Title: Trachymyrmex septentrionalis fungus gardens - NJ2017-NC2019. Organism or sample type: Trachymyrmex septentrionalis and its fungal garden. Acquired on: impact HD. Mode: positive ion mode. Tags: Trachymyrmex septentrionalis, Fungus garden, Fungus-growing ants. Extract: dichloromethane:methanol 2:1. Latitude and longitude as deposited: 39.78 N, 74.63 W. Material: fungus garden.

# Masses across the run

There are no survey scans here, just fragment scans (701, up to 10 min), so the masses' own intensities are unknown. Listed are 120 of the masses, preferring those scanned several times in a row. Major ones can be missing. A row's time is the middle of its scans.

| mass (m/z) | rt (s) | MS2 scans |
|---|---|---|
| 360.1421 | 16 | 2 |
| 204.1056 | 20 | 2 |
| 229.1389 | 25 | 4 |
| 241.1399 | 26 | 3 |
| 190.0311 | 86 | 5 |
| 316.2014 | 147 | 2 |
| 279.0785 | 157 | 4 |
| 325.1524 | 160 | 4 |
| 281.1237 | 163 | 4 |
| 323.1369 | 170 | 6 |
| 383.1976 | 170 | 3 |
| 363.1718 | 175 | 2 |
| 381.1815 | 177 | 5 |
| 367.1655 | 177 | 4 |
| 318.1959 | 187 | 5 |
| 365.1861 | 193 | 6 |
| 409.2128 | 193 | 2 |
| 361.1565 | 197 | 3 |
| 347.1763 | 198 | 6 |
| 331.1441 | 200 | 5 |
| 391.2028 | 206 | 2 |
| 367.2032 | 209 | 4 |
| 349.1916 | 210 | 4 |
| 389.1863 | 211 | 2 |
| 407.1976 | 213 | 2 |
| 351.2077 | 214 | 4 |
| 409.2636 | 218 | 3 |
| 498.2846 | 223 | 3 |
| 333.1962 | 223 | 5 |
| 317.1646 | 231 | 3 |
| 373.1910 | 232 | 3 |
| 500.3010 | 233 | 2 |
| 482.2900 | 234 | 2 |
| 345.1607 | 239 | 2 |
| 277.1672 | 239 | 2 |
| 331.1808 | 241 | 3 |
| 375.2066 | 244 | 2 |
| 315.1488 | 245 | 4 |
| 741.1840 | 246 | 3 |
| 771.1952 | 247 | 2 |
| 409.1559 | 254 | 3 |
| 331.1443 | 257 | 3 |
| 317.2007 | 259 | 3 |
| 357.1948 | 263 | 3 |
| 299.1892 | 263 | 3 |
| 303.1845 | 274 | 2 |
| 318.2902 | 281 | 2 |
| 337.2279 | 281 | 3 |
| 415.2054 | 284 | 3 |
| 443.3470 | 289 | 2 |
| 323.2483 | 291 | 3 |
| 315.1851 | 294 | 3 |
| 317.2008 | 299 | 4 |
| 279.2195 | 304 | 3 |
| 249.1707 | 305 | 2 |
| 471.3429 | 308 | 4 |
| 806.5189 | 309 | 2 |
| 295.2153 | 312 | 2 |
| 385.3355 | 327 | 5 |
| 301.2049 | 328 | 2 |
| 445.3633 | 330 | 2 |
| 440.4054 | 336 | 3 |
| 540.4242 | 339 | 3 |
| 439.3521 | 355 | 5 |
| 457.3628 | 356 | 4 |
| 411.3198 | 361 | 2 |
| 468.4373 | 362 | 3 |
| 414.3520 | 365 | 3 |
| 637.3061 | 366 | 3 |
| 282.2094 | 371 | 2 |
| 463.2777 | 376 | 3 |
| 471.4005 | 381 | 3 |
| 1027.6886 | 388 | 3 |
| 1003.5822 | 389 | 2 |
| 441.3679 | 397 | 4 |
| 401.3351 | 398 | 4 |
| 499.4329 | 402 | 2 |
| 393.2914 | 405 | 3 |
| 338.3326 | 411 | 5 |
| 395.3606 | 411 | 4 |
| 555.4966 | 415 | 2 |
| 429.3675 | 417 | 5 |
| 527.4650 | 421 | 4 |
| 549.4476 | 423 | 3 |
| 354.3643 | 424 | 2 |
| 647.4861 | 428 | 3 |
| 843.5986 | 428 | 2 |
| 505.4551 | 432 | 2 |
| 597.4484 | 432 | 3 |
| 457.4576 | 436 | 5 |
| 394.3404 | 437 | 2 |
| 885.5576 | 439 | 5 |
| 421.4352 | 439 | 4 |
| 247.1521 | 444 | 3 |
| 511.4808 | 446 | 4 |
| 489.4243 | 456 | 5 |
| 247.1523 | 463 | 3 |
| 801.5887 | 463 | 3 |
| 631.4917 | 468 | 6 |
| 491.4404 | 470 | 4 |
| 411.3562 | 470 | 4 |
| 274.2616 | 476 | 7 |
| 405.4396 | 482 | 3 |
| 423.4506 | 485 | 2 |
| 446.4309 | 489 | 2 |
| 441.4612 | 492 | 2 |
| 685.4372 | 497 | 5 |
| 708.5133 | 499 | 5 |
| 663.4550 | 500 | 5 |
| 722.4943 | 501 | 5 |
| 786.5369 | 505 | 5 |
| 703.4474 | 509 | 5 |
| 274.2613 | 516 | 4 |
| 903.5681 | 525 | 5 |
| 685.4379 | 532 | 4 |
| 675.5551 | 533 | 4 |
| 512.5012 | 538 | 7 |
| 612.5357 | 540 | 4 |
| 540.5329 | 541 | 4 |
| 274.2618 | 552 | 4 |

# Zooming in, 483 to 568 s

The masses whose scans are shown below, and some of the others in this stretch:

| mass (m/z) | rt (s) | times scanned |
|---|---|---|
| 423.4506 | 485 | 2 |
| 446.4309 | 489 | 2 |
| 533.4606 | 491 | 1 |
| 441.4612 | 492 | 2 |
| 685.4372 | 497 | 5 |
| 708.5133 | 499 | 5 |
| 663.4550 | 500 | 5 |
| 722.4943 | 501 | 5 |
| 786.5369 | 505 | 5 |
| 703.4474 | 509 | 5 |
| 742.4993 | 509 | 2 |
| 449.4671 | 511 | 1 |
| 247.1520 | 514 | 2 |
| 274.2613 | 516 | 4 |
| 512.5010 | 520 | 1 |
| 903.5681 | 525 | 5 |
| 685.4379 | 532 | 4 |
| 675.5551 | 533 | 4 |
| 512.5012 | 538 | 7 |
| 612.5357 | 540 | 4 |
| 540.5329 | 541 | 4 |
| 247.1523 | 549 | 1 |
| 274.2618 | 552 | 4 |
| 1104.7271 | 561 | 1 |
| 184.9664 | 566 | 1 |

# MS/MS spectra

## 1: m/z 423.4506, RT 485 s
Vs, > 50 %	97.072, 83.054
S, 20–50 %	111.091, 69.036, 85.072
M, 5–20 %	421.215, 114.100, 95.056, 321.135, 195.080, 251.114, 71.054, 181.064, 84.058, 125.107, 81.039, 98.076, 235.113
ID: Low-mass fragments fit 125.107 C7H13N2+.

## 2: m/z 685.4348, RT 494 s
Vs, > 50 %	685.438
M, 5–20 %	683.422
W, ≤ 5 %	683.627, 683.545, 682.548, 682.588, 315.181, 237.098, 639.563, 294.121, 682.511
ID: Tentative composition C42H63NaO4P+. This ion alone may not settle the call.

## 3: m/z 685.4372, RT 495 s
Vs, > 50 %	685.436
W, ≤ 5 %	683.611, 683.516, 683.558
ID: Composition C42H63NaO4P+; not identified further. This ion alone may not settle the call.

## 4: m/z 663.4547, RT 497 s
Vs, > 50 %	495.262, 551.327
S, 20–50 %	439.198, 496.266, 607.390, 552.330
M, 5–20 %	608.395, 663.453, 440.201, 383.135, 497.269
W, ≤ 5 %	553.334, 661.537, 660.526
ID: Composition C42H64O4P+; not identified further. This scan alone may not settle the call.

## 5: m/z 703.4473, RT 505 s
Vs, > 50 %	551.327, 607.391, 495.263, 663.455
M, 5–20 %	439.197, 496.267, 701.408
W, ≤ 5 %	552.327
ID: Tentative composition C42H65NaO5P+.
Peaks:
  495.263: C28H41NaO4P+
  607.391: C38H56O4P+ (loss of C4H9NaO)
  663.455: C42H64O4P+ (loss of HNaO)

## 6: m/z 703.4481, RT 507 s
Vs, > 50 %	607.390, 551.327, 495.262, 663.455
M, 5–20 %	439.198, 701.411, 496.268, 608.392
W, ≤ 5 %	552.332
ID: Tentative composition C42H65NaO5P+.
Peaks:
  495.262: C28H41NaO4P+
  663.455: C42H64O4P+ (loss of HNaO)

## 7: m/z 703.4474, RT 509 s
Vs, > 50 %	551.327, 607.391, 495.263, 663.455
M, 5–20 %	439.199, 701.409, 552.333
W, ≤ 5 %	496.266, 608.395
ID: Tentative composition C42H65NaO5P+.
Peaks:
  495.263: C28H41NaO4P+
  551.327: C32H49NaO4P+ (loss of C10H16O)
  607.391: C38H56O4P+ (loss of C4H9NaO)
  663.455: C42H64O4P+ (loss of HNaO)

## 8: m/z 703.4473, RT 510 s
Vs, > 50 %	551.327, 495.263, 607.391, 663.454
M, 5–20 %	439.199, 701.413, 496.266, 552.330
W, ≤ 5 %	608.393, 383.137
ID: Tentative composition C42H65NaO5P+.
Peaks:
  495.263: C28H41NaO4P+
  607.391: C38H56O4P+ (loss of C4H9NaO)
  663.454: C42H64O4P+ (loss of HNaO)

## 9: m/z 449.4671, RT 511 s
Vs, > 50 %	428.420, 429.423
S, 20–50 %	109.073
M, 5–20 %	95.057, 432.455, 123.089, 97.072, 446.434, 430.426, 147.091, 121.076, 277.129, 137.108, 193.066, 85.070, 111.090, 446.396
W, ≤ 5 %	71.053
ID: Low-mass fragments fit 137.108 C8H13N2+, 121.076 C7H9N2+.

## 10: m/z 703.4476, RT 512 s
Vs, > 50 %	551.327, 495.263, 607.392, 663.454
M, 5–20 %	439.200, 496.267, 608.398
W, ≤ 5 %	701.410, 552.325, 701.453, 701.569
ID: Tentative composition C42H65NaO5P+.
Peaks:
  439.200: C24H33NaO4P+
  495.263: C28H41NaO4P+
  607.392: C38H56O4P+ (loss of C4H9NaO)
  663.454: C42H64O4P+ (loss of HNaO)

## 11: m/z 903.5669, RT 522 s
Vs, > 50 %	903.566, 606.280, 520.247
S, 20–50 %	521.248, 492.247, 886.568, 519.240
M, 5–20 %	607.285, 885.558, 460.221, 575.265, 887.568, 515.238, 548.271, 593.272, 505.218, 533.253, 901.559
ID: Tentative composition C55H75N4O7+. This scan alone may not settle the call.

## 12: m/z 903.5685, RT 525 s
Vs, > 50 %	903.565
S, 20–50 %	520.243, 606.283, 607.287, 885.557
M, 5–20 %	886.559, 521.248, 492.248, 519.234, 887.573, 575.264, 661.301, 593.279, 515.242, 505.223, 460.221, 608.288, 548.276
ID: Tentative composition C55H75N4O7+. This spectrum alone may not be enough to confirm it.
Peaks:
  460.221: C24H32N2O7+•
  492.248: C28H34N3O5+
  515.242: C32H35O6+
  520.243: C29H34N3O6+
  548.276: C31H38N3O6+
  575.264: C35H35N4O4+
  593.279: C37H39NO6+•
  606.283: C36H38N4O5+•
  661.301: C39H41N4O6+
  886.559: C55H74N4O6+•
  903.565: C55H75N4O7+ precursor

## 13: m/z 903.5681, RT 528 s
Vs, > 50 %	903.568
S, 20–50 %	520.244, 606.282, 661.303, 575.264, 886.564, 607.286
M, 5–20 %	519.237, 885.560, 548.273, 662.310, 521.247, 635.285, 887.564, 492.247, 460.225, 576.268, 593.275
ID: Tentative composition C55H75N4O7+. This scan alone may not settle the call.
Peaks:
  519.237: C31H35O7+
  520.244: C29H34N3O6+
  575.264: C35H35N4O4+
  593.275: C35H37N4O5+
  606.282: C36H38N4O5+•
  635.285: C37H39N4O6+
  662.310: C41H44NO7+
  903.568: C55H75N4O7+ precursor

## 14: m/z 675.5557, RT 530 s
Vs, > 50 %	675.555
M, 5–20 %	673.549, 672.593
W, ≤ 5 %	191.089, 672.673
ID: Reads as inorganic or metal-containing ion.

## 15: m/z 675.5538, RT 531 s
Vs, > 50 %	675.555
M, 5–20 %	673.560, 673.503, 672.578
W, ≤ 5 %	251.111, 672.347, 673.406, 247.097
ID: Reads as inorganic or metal-containing ion. This scan alone may not settle the call.

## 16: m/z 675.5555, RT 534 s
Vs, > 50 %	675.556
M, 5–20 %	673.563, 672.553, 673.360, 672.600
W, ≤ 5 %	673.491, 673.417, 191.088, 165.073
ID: Reads as inorganic or metal-containing ion. This scan alone may not settle the call.

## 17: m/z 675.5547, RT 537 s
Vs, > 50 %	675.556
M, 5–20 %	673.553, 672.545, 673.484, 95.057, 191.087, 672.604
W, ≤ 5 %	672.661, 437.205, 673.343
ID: Reads as inorganic or metal-containing ion. This scan alone may not settle the call.

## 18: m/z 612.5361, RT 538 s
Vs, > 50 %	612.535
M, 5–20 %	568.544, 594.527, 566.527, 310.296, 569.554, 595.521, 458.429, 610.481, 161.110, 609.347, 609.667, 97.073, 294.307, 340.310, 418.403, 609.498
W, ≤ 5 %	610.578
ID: Tentative composition C40H70NO3+.

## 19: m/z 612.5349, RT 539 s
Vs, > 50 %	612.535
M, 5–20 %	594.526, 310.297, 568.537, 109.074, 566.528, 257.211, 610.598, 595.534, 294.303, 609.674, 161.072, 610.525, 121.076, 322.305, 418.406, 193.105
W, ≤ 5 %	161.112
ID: Mass differences fit CH2O2 to 566.528. Low-mass fragments fit 121.076 C7H9N2+.

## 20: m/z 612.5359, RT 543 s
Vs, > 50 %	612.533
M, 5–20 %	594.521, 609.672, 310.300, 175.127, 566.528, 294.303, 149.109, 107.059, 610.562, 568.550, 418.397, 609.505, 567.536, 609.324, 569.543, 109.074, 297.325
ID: Mass differences fit CH2O2 to 566.528.

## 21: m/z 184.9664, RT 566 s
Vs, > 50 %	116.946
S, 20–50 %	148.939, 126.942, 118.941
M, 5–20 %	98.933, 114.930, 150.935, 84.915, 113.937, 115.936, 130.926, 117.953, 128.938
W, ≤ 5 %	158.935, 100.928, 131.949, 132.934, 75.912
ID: Reads as inorganic or metal-containing ion.

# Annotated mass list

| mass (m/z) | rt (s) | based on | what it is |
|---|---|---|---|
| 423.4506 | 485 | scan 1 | unassigned |
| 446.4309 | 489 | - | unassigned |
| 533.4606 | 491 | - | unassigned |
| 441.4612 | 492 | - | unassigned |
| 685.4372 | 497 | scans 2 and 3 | tentatively C42H63NaO4P+ |
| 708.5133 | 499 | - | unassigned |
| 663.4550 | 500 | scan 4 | probably C42H64O4P+ |
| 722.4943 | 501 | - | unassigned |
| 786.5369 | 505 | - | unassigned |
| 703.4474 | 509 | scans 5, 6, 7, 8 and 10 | tentatively C42H65NaO5P+ |
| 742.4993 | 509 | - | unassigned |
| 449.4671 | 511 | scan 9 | unassigned |
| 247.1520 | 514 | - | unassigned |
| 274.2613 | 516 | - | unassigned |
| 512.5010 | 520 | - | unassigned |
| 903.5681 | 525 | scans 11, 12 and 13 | tentatively C55H75N4O7+ |
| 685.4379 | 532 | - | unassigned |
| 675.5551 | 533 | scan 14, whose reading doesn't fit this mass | unassigned |
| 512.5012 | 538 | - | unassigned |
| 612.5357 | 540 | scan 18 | tentatively C40H70NO3+ |
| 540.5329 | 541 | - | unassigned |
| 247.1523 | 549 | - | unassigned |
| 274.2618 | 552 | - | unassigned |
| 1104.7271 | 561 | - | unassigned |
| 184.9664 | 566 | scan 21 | probably an inorganic or metal-containing ion |